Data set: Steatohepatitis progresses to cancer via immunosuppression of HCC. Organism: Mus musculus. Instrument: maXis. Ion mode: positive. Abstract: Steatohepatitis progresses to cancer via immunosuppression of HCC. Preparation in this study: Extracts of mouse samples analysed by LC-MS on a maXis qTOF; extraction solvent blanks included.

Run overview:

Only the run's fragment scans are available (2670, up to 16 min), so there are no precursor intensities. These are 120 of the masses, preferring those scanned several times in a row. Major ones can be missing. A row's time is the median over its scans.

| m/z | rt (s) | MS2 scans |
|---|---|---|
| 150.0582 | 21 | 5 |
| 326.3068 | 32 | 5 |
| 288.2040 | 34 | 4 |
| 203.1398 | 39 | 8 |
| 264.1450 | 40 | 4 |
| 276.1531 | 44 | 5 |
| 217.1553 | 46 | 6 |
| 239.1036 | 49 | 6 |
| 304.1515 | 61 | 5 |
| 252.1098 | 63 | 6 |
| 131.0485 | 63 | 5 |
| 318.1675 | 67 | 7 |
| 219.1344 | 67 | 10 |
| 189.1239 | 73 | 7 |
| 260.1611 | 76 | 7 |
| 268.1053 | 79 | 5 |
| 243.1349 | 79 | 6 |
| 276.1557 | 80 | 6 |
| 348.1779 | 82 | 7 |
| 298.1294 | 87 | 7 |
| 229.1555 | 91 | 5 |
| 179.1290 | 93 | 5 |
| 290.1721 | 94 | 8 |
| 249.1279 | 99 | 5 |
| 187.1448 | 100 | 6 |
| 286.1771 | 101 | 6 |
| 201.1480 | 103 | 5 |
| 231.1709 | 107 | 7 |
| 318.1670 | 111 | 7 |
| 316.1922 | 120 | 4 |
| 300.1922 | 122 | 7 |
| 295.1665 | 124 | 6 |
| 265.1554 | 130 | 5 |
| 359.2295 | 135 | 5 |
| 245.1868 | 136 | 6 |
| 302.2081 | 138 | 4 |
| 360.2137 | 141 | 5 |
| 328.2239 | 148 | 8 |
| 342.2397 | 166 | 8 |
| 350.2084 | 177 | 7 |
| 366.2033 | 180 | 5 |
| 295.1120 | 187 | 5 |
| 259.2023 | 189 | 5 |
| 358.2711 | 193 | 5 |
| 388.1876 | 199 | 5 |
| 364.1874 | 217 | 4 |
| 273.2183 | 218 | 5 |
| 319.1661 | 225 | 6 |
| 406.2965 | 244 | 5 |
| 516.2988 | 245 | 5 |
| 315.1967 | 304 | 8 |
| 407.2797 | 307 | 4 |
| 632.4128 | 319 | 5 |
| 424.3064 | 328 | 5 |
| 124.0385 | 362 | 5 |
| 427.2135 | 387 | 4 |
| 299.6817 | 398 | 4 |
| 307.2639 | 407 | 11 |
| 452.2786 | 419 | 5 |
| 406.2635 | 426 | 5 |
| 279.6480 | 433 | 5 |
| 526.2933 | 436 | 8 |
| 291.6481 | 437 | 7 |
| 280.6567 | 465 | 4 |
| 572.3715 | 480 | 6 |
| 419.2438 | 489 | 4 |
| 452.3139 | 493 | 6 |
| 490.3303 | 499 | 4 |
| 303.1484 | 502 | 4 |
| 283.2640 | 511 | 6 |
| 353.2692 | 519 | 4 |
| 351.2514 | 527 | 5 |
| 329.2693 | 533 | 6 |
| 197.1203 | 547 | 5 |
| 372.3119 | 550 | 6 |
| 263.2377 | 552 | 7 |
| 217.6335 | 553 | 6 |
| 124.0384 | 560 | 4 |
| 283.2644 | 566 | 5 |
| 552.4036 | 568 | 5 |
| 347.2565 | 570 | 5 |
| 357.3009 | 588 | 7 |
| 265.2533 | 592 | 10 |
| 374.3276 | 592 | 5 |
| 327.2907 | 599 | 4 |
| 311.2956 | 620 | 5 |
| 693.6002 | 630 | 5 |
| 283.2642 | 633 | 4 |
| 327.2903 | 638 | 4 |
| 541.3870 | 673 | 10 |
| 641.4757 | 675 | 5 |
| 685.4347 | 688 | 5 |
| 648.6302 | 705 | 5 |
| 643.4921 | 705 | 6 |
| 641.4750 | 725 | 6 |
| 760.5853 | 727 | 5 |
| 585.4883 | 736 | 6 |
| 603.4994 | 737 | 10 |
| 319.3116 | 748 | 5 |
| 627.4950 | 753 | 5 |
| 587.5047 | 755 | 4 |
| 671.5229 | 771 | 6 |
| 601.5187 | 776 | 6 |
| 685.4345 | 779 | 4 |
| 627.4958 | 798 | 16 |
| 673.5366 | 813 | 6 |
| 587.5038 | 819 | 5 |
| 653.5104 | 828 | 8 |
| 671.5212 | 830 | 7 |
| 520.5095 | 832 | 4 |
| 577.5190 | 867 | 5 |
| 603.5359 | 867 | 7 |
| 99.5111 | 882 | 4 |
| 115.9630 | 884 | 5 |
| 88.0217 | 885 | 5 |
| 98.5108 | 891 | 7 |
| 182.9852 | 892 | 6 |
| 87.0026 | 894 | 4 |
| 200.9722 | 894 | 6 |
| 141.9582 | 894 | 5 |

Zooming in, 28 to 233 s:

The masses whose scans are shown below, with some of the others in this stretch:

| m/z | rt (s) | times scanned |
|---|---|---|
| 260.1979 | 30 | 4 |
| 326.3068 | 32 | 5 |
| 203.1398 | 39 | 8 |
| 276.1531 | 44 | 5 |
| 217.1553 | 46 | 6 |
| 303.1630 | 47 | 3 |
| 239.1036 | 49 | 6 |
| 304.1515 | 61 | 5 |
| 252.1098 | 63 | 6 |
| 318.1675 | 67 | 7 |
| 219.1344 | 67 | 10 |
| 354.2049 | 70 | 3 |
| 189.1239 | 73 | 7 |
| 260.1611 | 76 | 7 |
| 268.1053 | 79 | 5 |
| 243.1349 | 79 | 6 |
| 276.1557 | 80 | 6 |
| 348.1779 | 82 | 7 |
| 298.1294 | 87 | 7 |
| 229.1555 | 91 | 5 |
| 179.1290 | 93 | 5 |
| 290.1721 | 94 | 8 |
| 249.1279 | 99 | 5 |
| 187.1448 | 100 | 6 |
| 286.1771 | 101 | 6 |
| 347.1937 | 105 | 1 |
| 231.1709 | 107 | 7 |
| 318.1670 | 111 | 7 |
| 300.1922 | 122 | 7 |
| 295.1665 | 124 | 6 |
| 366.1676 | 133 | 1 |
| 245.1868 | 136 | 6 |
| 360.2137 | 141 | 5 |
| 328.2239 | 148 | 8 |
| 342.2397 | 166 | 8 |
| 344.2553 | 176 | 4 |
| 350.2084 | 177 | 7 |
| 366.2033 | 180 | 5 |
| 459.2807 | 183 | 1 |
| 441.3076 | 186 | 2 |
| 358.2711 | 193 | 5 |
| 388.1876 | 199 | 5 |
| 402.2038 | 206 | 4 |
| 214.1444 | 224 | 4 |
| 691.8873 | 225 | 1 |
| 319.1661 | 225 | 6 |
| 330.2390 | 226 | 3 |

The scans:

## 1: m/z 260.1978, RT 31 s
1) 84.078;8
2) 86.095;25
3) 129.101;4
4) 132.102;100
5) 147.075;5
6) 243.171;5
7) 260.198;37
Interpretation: C12H26N3O3+; most likely C12H25N3O3 as [M+H]+. No structure assigned. Class: Carboxylic acids and derivatives.
Annotated peaks: 260.198 C12H26N3O3+ precursor | 243.171 C12H23N2O3+ (loss of NH3) | 147.075 C5H11N2O3+ | 132.102 C6H14NO2+ | 129.101 C6H13N2O+

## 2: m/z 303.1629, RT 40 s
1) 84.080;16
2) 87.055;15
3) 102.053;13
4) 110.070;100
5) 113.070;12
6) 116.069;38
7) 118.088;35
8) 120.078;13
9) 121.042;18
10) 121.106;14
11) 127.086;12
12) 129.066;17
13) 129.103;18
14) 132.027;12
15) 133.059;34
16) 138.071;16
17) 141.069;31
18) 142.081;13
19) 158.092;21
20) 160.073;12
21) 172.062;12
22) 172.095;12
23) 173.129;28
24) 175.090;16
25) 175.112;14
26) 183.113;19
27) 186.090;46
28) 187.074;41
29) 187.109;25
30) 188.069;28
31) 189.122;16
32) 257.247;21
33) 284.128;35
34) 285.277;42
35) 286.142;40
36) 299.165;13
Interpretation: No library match. No formula scored well. Small ions: 141.069 C11H9+, 116.069 C5H10NO2+, 87.055 C3H7N2O+, 84.080 C5H10N+. Often a marker: 84.080 (lysine or pipecolate immonium); isomers are possible.

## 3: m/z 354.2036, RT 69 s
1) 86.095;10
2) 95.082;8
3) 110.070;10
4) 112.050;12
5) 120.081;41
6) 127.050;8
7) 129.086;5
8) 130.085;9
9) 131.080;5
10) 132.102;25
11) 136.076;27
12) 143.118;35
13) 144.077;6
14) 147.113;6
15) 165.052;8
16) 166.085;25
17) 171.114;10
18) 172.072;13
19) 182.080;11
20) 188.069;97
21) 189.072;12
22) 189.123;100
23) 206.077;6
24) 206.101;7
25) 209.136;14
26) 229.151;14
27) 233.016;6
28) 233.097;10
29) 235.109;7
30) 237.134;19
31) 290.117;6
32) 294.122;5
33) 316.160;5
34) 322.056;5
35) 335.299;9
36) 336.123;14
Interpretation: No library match. Formula candidates: C17H28N3O5+ 0.22. Small ions: 143.118 C7H15N2O+, 136.076 C8H10NO+, 132.102 C6H14NO2+, 127.050 C5H7N2O2+, 120.081 C8H10N+, 112.050 C4H6N3O+. Often a marker: 136.076 (tyrosine immonium), 120.081 (phenylalanine immonium); isomers are possible.

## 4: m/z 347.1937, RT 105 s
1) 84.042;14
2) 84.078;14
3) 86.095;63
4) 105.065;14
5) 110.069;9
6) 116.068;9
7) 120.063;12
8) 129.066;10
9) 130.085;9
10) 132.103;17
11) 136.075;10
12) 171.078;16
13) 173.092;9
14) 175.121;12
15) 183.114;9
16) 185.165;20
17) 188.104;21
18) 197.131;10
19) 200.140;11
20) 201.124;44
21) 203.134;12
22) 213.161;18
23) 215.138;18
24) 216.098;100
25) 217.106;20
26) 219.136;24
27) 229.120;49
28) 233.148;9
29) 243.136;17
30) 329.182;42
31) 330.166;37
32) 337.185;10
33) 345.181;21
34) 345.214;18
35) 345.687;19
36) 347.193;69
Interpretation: C14H27N4O6+; most likely C14H26N4O6 as [M+H]+. No structure assigned.
Annotated peaks: 347.193 C14H27N4O6+ precursor | 330.166 C14H24N3O6+ (loss of NH3) | 329.182 C14H25N4O5+ (loss of H2O) | 233.148 C10H21N2O4+ | 229.120 C13H15N3O+• | 219.136 C12H17N3O+• | 217.106 C10H17O5+ | 215.138 C10H19N2O3+ | 200.140 C9H18N3O2+ | 185.165 C10H21N2O+ | 173.092 C7H13N2O3+ | 171.078 C10H9N3+• | 136.075 C8H10NO+ | 130.085 C6H12NO2+ | 129.066 C5H9N2O2+ | 105.065 C3H9N2O2+

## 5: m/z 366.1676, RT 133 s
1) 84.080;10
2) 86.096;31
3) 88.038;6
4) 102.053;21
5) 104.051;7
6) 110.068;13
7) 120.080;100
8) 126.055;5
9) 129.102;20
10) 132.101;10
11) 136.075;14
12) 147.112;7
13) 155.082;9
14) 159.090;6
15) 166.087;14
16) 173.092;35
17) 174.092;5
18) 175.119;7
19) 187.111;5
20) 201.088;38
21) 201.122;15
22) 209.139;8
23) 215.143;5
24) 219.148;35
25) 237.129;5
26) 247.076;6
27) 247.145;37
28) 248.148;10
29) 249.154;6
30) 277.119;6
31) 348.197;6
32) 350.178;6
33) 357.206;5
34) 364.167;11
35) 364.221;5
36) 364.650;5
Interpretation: Tentative composition C17H24N3O6+.
Annotated peaks: 277.119 C14H17N2O4+ (loss of C3H7NO2) | 247.145 C14H19N2O2+ | 219.148 C13H19N2O+ | 215.143 C15H19O+ | 201.122 C9H17N2O3+ | 201.088 C11H11N3O+• | 187.111 C13H15O+ | 173.092 C7H13N2O3+ | 159.090 C10H11N2+ | 155.082 C7H11N2O2+ | 147.112 C6H15N2O2+ | 136.075 C8H10NO+ | 132.101 C6H14NO2+ | 129.102 C6H13N2O+ | 126.055 C6H8NO2+ | 120.080 C8H10N+ | 86.096 C5H12N+ | 84.080 C5H10N+
Structure candidates for C17H23N3O6 [M+H]+, most likely first: Glu-Ala-Phe, CC(NC(=O)C(N)CCC(=O)O)C(=O)NC(Cc1ccccc1)C(=O)O (0.22) | Ala-Glu-Phe, CC(N)C(=O)NC(CCC(=O)O)C(=O)NC(Cc1ccccc1)C(=O)O (0.05) | Phe-Glu-Ala, CC(NC(=O)C(CCC(=O)O)NC(=O)C(N)Cc1ccccc1)C(=O)O (0.03) | none of these (0.70)

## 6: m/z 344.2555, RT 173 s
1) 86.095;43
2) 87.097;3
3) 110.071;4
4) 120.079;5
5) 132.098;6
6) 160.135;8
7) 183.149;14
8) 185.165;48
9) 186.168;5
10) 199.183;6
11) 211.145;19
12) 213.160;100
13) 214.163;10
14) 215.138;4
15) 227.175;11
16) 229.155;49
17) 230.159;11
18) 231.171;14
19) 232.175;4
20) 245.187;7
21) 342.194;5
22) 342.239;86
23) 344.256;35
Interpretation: C17H34N3O4+; most likely C17H33N3O4 as [M+H]+. No structure assigned.
Annotated peaks: 344.256 C17H34N3O4+ precursor | 231.171 C14H21N3+• | 229.155 C11H21N2O3+ | 227.175 C12H23N2O2+ | 215.138 C10H19N2O3+ | 213.160 C11H21N2O2+ | 185.165 C10H21N2O+ | 183.149 C10H19N2O+

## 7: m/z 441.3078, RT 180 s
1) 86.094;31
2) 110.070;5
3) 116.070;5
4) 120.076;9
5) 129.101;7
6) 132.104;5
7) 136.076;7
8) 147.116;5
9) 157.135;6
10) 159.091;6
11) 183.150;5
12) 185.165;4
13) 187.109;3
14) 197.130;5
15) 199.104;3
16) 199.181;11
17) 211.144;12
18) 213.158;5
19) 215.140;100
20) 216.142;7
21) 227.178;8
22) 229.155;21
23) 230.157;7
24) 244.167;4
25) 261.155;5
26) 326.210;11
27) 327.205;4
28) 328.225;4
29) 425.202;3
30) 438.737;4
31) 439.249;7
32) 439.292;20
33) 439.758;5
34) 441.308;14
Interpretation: C22H41N4O5+; most likely C22H40N4O5 as [M+H]+. No structure assigned.
Annotated peaks: 441.308 C22H41N4O5+ precursor | 326.210 C21H28NO2+ | 261.155 C10H21N4O4+ | 229.155 C11H21N2O3+ | 227.178 C17H23+ | 215.140 C13H17N3+• | 213.158 C11H21N2O2+ | 211.144 C11H19N2O2+ | 199.181 C11H23N2O+ | 159.091 C10H11N2+ | 147.116 C11H15+ | 136.076 C8H10NO+ | 129.101 C6H13N2O+ | 120.076 C3H10N3O2+ | 116.070 C5H10NO2+

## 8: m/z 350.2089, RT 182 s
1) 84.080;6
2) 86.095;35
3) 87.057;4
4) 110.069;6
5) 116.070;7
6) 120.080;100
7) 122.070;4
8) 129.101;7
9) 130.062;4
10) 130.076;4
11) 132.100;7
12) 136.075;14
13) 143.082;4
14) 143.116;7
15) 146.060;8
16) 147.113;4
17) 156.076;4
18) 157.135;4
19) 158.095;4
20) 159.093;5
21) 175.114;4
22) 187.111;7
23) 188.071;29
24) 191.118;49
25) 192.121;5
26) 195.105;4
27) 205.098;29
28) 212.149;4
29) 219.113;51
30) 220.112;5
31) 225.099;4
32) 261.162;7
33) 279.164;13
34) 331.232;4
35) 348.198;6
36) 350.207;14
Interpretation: C18H28N3O4+; most likely C18H27N3O4 as [M+H]+. No structure assigned.
Annotated peaks: 350.207 C18H28N3O4+ precursor | 220.112 C16H14N+ | 191.118 C11H15N2O+ | 188.071 C11H10NO2+ | 187.111 C13H15O+ | 156.076 C6H10N3O2+ | 147.113 C6H15N2O2+ | 146.060 C9H8NO+ | 136.075 C8H10NO+ | 120.080 C8H10N+ | 116.070 C5H10NO2+ | 86.095 C5H12N+ | 84.080 C5H10N+
Structure candidates for C18H27N3O4 [M+H]+, most likely first: Ala-Phe-Leu, CC(C)CC(NC(=O)C(Cc1ccccc1)NC(=O)C(C)N)C(=O)O (0.39) | Phe-Ala-Leu, CC(C)CC(NC(=O)C(C)NC(=O)C(N)Cc1ccccc1)C(=O)O (0.11) | Ala-Phe-Ile, CCC(C)C(NC(=O)C(Cc1ccccc1)NC(=O)C(C)N)C(=O)O (0.06) | Phe-Ala-Ile, CCC(C)C(NC(=O)C(C)NC(=O)C(N)Cc1ccccc1)C(=O)O (0.05) | Phe-Leu-Ala, CC(C)CC(NC(=O)C(N)Cc1ccccc1)C(=O)NC(C)C(=O)O (0.04) | none of these (0.35)

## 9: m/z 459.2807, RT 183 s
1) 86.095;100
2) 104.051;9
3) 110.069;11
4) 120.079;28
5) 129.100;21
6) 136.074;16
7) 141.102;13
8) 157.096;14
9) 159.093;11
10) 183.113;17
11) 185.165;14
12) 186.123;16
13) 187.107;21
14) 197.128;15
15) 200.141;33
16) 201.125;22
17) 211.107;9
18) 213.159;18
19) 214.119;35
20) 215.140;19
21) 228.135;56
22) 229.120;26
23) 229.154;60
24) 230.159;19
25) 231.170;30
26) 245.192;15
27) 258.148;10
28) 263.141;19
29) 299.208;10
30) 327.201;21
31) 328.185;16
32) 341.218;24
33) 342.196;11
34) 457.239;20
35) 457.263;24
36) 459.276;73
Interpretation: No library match. No formula scored well. Small ions: 141.102 C7H13N2O+.

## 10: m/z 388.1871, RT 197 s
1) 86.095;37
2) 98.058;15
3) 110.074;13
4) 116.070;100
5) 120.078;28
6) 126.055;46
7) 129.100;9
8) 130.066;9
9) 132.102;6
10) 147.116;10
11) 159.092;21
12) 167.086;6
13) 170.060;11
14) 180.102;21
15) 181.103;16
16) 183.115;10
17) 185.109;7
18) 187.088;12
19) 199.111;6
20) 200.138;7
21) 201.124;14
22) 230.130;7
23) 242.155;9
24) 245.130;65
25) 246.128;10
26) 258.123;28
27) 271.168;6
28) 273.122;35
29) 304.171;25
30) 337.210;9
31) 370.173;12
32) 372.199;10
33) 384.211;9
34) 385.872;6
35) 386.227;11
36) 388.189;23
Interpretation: C20H26N3O5+; most likely C20H25N3O5 as [M+H]+. No structure assigned.
Annotated peaks: 388.189 C20H26N3O5+ precursor | 273.122 C15H17N2O3+ | 271.168 C18H23O2+ | 258.123 C14H16N3O2+ | 246.128 C18H16N+ | 201.124 C9H17N2O3+ | 200.138 C9H18N3O2+ | 199.111 C14H15O+ | 170.060 C11H8NO+ | 167.086 C13H11+ | 147.116 C11H15+ | 132.102 C6H14NO2+ | 126.055 C6H8NO2+ | 116.070 C5H10NO2+ | 86.095 C5H12N+
Structure candidates for C20H25N3O5 [M+H]+, most likely first: O=CN1CCCC1C(=O)NC(Cc1ccccc1)C(=O)N1CCCC1C(=O)O (in silico) (0.14) | none of these (0.86)

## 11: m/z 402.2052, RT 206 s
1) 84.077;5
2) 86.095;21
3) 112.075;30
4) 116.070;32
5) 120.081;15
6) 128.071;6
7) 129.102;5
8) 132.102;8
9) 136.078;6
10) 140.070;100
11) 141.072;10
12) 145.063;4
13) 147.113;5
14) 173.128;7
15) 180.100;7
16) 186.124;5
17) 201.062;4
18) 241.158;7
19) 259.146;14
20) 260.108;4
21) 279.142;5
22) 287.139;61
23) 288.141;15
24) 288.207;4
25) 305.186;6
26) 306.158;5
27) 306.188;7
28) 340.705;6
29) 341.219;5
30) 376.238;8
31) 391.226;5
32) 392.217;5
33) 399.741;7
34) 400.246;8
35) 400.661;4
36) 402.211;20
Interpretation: C21H28N3O5+; most likely C21H27N3O5 as [M+H]+. No structure assigned.
Annotated peaks: 306.158 C19H20N3O+ | 305.186 C17H25N2O3+ (loss of C4H3NO2) | 288.207 C17H26N3O+ | 287.139 C16H19N2O3+ | 241.158 C17H21O+ | 186.124 C8H16N3O2+ | 173.128 C8H17N2O2+ | 147.113 C6H15N2O2+ | 140.070 C7H10NO2+ | 132.102 C6H14NO2+ | 129.102 C6H13N2O+ | 128.071 C6H10NO2+ | 120.081 C8H10N+ | 116.070 C5H10NO2+ | 112.075 C6H10NO+
Structure candidates for C21H27N3O5 [M+H]+, most likely first: CC(=O)N1CCCC1C(=O)NC(Cc1ccccc1)C(=O)N1CCCC1C(=O)O (in silico) (0.23) | none of these (0.77)

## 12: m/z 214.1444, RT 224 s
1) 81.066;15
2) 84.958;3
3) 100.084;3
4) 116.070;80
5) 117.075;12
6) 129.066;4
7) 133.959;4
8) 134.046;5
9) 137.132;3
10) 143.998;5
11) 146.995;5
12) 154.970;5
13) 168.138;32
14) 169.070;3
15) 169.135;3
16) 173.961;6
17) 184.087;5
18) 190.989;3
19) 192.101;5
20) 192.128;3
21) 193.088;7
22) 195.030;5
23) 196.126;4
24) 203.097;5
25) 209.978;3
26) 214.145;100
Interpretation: C11H20NO3+; most likely C11H19NO3 as [M+H]+. No structure assigned.
Annotated peaks: 214.145 C11H20NO3+ precursor | 168.138 C10H18NO+ (loss of CH2O2) | 137.132 C10H17+ (loss of CH3NO3) | 116.070 C5H10NO2+ (loss of C6H10O)

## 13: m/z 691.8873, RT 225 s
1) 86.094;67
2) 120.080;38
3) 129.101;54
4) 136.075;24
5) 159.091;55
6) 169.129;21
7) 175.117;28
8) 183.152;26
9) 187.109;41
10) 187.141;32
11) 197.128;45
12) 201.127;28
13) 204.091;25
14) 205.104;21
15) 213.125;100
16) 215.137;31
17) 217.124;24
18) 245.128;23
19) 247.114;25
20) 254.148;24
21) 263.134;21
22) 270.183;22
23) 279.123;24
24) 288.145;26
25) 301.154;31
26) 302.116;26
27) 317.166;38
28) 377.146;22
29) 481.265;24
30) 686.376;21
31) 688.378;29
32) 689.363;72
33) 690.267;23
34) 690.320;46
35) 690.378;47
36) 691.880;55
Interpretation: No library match. No formula scored well. Small ions: 159.091 C10H11N2+, 136.075 C8H10NO+, 120.080 C8H10N+. Often a marker: 159.091 (tryptophan immonium), 136.075 (tyrosine immonium), 120.080 (phenylalanine immonium); isomers are possible.

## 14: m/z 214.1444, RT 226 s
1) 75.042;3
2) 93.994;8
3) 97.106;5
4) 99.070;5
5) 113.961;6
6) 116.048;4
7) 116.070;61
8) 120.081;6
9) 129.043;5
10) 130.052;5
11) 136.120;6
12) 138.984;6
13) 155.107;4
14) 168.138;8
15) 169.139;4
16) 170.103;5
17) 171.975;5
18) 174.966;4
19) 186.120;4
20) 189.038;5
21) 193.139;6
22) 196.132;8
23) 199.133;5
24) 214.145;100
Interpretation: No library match. Formula candidates: C11H20NO3+ 0.88. If right, neutral C11H19NO3, [M+H]+. Assuming C11H20NO3+: assigned ions: 196.132 C11H18NO2+, 168.138 C10H18NO+, 155.107 C9H15O2+, 120.081 C8H10N+, 116.070 C5H10NO2+. Neutral losses: H2O to 196.132, CH2O2 to 168.138.

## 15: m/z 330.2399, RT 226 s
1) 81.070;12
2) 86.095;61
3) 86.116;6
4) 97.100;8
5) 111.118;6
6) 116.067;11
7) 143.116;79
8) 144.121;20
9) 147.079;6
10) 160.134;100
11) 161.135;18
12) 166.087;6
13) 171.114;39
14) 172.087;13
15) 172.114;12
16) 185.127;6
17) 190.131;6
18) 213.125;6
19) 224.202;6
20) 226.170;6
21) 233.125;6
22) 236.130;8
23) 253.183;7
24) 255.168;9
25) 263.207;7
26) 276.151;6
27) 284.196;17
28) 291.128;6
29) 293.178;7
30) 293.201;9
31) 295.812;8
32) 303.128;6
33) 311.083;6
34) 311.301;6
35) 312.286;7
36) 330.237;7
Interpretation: Tentative composition C16H32N3O4+.

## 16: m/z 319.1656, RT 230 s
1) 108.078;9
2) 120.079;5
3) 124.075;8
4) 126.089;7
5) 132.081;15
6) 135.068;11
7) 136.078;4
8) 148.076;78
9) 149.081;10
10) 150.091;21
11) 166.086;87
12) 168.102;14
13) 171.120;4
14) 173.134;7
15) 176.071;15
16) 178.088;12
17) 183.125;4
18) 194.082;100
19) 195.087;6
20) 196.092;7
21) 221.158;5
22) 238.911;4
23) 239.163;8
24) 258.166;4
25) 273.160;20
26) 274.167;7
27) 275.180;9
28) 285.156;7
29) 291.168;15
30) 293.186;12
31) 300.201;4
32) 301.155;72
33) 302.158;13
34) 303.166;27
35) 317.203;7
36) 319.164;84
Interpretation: The ion is C17H23N2O4+. This scan alone may not settle the call.

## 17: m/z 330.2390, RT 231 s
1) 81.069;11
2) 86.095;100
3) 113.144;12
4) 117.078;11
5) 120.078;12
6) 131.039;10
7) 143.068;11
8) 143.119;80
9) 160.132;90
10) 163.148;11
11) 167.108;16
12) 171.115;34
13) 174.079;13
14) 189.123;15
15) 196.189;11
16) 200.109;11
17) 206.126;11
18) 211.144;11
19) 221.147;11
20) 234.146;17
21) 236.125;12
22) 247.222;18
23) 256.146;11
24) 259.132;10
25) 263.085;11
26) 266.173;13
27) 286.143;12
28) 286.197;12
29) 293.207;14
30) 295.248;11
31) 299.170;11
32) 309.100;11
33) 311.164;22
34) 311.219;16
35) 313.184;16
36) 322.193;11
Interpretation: Tentative composition C16H32N3O4+. This scan alone may not settle the call.

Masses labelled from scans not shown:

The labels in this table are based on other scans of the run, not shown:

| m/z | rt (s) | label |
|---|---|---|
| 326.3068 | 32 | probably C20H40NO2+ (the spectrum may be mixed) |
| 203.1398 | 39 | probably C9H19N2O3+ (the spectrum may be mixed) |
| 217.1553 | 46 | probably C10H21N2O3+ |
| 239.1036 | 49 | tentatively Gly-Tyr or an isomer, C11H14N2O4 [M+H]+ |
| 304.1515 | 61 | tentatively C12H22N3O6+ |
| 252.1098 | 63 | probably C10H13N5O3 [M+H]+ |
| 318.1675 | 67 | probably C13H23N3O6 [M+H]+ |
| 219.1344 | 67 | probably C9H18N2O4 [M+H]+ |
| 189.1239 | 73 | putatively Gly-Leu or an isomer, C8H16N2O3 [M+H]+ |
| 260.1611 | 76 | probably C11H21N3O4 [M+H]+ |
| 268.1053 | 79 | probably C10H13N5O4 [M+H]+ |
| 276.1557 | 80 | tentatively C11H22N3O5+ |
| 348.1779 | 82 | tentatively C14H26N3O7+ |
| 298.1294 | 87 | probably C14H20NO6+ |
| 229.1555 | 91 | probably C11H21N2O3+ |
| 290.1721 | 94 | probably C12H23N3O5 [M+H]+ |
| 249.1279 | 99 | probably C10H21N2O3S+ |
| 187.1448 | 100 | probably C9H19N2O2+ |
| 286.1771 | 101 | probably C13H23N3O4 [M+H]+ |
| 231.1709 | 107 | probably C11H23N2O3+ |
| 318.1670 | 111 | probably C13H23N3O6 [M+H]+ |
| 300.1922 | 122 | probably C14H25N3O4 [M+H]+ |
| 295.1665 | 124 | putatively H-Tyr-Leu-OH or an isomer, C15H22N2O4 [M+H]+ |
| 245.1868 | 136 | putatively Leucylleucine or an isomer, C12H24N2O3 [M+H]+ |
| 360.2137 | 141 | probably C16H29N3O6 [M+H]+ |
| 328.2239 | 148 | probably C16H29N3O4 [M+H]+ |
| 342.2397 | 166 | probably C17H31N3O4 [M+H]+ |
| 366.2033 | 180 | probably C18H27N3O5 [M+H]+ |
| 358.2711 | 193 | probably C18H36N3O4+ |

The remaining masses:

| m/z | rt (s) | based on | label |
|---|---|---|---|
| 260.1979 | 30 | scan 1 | probably C12H25N3O3 [M+H]+ |
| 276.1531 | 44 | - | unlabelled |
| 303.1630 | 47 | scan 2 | unlabelled |
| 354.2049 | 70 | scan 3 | unlabelled |
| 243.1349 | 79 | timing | probably [M+H-NH3]+ of the molecule that gives 260.1611 (C11H21N3O4) |
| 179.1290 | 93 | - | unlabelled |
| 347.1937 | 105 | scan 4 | probably C14H26N4O6 [M+H]+ |
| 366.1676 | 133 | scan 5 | tentatively C17H24N3O6+ |
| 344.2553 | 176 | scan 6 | probably C17H33N3O4 [M+H]+ |
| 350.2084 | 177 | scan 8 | probably C18H27N3O4 [M+H]+ |
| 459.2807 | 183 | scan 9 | unlabelled |
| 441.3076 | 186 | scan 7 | probably C22H40N4O5 [M+H]+ |
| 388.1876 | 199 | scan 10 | probably C20H25N3O5 [M+H]+ |
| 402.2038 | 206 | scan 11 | probably C21H27N3O5 [M+H]+ |
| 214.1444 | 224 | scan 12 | probably C11H19NO3 [M+H]+ |
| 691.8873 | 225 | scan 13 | unlabelled |
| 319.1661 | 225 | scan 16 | probably C17H23N2O4+ |
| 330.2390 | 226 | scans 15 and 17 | tentatively C16H32N3O4+ |

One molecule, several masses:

- At 76 s, 2 masses probably come from one molecule, C11H21N3O4: 260.1611 [M+H]+ and 243.1349 [M+H-NH3]+.